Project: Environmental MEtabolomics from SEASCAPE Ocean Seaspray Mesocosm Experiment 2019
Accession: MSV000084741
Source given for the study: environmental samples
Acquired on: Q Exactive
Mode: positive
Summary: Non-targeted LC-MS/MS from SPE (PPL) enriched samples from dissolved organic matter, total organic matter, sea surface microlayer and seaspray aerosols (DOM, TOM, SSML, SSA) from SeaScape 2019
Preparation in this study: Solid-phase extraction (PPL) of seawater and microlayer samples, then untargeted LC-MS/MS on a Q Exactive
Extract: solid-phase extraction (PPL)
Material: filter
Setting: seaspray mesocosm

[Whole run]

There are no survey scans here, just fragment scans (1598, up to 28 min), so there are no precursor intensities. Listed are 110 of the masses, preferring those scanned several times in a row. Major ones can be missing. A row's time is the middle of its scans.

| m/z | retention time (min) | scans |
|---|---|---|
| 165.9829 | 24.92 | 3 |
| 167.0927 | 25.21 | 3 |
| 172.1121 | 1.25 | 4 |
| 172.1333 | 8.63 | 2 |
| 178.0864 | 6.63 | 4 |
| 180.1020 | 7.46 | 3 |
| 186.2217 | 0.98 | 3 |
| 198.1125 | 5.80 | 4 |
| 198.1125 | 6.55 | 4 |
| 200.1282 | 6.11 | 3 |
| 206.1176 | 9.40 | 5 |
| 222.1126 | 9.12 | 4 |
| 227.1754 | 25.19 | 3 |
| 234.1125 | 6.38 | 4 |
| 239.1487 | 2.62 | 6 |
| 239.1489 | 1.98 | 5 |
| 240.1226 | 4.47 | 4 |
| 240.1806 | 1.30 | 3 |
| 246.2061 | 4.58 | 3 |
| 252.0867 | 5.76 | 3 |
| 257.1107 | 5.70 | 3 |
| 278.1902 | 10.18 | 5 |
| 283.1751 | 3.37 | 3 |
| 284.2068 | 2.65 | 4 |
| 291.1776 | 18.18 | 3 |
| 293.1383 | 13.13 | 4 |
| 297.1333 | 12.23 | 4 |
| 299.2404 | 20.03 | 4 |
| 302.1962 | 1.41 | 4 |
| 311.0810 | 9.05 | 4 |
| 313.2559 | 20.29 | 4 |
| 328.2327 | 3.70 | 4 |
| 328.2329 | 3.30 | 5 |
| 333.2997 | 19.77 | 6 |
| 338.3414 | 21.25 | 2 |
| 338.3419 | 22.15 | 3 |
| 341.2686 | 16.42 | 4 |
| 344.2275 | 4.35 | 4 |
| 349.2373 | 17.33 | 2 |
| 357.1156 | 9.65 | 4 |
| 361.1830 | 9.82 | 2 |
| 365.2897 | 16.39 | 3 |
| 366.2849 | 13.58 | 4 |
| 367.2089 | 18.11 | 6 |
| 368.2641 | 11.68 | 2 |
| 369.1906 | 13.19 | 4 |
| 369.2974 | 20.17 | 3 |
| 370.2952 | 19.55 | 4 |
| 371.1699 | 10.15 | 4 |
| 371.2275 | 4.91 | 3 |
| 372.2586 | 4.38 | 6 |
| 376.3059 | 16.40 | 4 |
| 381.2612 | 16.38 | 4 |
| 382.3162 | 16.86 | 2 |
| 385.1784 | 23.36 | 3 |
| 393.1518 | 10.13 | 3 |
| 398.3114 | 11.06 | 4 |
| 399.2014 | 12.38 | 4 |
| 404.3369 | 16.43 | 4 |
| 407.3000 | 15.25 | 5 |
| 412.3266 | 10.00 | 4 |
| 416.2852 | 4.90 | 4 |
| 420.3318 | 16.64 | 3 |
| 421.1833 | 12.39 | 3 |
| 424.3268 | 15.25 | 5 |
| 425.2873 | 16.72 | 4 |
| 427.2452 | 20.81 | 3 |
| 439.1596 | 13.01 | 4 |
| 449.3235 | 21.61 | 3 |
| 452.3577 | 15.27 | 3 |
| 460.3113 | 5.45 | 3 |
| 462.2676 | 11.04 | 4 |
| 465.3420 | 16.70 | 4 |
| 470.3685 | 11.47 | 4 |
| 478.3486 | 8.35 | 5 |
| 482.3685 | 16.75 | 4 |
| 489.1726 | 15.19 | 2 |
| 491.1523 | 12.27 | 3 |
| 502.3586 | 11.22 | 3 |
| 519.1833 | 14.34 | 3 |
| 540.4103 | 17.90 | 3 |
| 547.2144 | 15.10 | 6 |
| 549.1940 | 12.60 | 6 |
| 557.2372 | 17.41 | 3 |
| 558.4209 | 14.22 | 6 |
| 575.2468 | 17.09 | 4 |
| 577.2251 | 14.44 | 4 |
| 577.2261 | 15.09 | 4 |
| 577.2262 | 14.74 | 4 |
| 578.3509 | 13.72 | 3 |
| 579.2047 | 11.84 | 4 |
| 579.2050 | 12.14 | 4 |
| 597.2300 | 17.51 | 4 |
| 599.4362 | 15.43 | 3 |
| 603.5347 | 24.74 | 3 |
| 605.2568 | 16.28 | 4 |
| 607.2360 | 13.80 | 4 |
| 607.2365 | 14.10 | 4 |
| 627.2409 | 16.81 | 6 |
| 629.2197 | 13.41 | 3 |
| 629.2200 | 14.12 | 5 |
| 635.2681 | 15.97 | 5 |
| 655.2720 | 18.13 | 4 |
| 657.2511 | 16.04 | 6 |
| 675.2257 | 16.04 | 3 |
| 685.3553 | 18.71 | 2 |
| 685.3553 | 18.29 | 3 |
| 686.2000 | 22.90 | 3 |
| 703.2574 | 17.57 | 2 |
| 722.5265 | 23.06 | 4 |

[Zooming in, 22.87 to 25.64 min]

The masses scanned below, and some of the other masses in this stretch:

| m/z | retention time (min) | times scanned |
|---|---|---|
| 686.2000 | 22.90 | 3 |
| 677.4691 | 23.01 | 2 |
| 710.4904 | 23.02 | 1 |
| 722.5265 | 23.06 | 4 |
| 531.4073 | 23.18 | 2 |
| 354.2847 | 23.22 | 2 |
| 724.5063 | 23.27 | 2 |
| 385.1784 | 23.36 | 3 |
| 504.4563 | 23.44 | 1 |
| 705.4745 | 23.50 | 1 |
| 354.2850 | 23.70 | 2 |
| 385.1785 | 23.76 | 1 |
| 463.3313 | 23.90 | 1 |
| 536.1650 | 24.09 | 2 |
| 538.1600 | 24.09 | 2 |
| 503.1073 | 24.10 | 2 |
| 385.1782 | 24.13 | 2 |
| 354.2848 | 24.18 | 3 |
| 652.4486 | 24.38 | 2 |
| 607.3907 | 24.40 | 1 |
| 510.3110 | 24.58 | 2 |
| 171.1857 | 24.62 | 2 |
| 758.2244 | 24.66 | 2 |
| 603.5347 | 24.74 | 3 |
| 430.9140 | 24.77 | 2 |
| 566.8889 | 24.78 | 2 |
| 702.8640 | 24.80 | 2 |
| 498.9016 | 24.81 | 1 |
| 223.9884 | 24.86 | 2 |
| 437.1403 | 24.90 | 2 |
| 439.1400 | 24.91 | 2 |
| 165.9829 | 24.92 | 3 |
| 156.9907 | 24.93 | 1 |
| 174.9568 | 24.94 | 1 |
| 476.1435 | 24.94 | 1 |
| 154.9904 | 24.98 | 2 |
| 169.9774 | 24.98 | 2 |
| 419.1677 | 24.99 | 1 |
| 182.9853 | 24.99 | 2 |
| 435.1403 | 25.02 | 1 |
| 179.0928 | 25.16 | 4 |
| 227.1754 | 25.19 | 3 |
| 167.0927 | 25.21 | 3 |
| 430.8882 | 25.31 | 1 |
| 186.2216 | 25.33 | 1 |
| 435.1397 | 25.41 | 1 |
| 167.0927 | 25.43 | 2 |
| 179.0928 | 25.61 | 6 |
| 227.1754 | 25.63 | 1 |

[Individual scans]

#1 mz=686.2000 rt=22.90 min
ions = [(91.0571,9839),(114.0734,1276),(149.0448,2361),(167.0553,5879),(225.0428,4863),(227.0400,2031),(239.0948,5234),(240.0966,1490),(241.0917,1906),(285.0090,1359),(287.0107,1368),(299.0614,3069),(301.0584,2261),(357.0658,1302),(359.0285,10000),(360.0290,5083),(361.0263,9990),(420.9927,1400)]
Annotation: Fragments with one fitting formula: 149.0448 C5H9O5+.

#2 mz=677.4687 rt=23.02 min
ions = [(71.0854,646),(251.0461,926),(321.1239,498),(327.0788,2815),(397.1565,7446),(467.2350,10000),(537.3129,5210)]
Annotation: Ion formula probably C43H66O4P+.
Candidates for C43H65O4P [M+H]+, with the chance of each:
- CCC(C)(C)c1ccc(OP(=O)(Oc2ccc(C(C)(C)CC)cc2C(C)(C)CC)Oc2ccc(C(C)(C)CC)cc2C(C)(C)CC)cc1 (in silico): 0.17
- something else: 0.83

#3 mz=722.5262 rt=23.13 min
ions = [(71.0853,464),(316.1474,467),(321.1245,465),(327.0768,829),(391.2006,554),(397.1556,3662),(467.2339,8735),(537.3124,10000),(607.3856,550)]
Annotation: Ion formula probably C45H73NO4P+. This ion alone may not settle the call.

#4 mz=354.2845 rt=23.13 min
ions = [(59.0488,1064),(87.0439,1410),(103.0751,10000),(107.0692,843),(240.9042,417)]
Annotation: Fragments with one fitting formula: 103.0751 C5H11O2+, 87.0439 C4H7O2+, 59.0488 C3H7O+.

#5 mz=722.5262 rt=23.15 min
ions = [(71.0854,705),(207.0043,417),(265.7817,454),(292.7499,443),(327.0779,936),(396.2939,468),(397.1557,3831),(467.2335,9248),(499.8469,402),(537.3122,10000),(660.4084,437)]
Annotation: Ion formula probably C45H73NO4P+. This ion alone may not settle the call.

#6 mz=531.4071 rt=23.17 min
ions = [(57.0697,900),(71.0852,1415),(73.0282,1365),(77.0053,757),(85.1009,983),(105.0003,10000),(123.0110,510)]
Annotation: [M+H]+ of C30H58O5S; probably CCCCCCCCCCCCOC(=O)CCSCCC(=O)OCCCCCCC(O)CCCCC or a near isomer. Likely class: Carboxylic acids and derivatives.

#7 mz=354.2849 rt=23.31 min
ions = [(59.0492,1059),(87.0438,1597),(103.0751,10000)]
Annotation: C17H40NO6+; most likely C17H36O6 as [M+NH4]+. No structure assigned. Likely class: Organooxygen compounds.
Candidates for C17H36O6 [M+NH4]+, with the chance of each:
- CCCCOCCOCCOCOCCOCCOCCCC: 0.42
- something else: 0.58

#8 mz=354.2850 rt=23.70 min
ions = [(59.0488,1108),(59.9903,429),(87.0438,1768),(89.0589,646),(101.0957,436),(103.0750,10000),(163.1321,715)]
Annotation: C17H40NO6+; most likely C17H36O6 as [M+NH4]+. No structure assigned. Likely class: Organooxygen compounds.
Candidates for C17H36O6 [M+NH4]+, with the chance of each:
- CCCCOCCOCCOCOCCOCCOCCCC: 0.42
- something else: 0.58

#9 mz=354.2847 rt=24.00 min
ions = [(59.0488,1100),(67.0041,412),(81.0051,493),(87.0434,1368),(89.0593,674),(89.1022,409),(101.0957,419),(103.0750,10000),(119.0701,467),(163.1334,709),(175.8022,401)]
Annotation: C17H40NO6+; most likely C17H36O6 as [M+NH4]+. No structure assigned. Likely class: Organooxygen compounds.
Candidates for C17H36O6 [M+NH4]+, with the chance of each:
- CCCCOCCOCCOCOCCOCCOCCCC: 0.42
- something else: 0.58

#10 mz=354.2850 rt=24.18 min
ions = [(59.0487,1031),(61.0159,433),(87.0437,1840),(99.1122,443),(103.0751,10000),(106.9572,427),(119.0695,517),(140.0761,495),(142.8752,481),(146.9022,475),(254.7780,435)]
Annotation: C17H40NO6+; most likely C17H36O6 as [M+NH4]+. No structure assigned. Likely class: Organooxygen compounds.
Candidates for C17H36O6 [M+NH4]+, with the chance of each:
- CCCCOCCOCCOCOCCOCCOCCCC: 0.42
- something else: 0.58

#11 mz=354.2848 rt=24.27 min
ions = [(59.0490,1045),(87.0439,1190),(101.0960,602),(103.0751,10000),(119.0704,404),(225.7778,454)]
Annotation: C17H40NO6+; most likely C17H36O6 as [M+NH4]+. No structure assigned. Likely class: Organooxygen compounds.
Candidates for C17H36O6 [M+NH4]+, with the chance of each:
- CCCCOCCOCCOCOCCOCCOCCCC: 0.42
- something else: 0.58

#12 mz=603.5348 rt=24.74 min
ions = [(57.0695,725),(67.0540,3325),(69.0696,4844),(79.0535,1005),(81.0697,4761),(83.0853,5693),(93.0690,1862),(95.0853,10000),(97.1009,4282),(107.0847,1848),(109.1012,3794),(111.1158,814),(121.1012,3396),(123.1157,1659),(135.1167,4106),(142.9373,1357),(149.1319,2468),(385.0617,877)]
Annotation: C39H71O4+; most likely C39H72O5 as [M+H-H2O]+. No structure assigned. Likely class: Glycerolipids.

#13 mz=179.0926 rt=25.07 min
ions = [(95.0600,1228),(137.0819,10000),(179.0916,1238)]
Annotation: The ion is C8H11N4O+.

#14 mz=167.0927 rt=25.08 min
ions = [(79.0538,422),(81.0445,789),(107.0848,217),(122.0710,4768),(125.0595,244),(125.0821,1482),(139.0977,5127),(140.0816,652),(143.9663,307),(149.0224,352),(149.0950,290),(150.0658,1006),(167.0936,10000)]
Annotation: The ion is C7H11N4O+. Likely class: Diazines.

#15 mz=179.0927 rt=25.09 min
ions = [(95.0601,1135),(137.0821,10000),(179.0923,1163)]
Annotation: The ion is C8H11N4O+.

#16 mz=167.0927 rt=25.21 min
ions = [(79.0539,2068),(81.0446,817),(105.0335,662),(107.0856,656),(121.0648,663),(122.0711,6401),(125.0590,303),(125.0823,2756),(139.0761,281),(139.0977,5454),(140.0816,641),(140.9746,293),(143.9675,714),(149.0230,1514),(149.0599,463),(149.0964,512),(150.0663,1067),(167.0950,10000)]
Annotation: The ion is C7H11N4O+.

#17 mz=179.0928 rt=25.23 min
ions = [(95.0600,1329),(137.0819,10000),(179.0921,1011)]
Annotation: The ion is C8H11N4O+.

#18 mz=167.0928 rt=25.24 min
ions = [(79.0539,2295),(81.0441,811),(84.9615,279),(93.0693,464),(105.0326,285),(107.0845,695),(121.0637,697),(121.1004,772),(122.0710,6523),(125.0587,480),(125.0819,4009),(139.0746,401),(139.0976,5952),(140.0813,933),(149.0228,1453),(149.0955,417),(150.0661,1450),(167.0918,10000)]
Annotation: The ion is C7H11N4O+.

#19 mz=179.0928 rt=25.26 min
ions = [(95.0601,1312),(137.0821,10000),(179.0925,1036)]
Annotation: The ion is C8H11N4O+.

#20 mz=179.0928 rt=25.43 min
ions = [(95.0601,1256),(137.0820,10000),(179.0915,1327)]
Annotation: The ion is C8H11N4O+.

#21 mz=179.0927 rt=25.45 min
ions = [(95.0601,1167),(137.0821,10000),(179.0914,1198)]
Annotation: The ion is C8H11N4O+.

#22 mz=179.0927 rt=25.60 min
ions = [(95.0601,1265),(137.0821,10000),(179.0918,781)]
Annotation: The ion is C8H11N4O+.

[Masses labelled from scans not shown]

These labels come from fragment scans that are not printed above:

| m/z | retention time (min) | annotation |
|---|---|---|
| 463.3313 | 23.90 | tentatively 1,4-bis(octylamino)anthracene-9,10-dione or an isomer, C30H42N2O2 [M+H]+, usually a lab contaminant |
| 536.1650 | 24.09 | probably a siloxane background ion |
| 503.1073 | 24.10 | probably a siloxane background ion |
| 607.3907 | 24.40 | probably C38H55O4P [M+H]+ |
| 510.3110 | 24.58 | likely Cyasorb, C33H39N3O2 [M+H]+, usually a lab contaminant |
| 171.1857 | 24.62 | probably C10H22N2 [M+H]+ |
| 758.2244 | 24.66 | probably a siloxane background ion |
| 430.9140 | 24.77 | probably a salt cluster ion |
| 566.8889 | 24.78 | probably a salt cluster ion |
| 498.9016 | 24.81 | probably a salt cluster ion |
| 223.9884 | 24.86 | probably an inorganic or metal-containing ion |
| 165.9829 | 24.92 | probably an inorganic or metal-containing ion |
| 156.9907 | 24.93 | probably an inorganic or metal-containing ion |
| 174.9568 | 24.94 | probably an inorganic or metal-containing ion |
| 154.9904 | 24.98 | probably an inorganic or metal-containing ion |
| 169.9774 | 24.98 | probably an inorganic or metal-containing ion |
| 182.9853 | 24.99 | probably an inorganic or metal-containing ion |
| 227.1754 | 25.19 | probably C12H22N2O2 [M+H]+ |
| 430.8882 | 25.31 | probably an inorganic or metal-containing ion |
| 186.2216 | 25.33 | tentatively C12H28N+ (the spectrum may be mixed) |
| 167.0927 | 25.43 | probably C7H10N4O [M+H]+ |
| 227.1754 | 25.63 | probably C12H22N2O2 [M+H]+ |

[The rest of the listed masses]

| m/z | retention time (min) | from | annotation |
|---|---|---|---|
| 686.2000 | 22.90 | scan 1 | unknown |
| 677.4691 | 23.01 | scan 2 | tentatively C43H66O4P+ |
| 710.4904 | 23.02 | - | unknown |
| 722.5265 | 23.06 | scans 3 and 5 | tentatively C45H73NO4P+ |
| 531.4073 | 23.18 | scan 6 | likely CCCCCCCCCCCCOC(=O)CCSCCC(=O)OCCCCCCC(O)CCCCC or an isomer, C30H58O5S [M+H]+, usually a lab contaminant |
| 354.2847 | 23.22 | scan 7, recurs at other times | probably C17H36O6 [M+NH4]+ (perhaps background, or a peak's tail) |
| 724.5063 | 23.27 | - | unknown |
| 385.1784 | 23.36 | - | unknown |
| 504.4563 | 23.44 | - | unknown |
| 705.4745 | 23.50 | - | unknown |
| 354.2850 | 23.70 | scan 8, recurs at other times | probably C17H36O6 [M+NH4]+ (perhaps background, or a peak's tail) |
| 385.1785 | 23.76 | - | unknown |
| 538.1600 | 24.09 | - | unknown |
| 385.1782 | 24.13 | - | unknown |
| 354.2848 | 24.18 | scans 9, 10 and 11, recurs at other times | probably C17H36O6 [M+NH4]+ (perhaps background, or a peak's tail) |
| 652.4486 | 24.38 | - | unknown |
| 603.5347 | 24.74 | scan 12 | probably C39H72O5 [M+H-H2O]+ |
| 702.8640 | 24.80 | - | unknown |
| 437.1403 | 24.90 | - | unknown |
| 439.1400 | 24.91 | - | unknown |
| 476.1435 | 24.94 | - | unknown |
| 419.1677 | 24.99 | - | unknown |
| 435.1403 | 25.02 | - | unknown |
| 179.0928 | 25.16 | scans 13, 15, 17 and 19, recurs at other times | C8H11N4O+ (perhaps background, or a peak's tail) |
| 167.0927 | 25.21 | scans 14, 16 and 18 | C7H11N4O+ |
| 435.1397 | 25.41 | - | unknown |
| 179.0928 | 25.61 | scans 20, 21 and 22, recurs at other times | C8H11N4O+ (perhaps background, or a peak's tail) |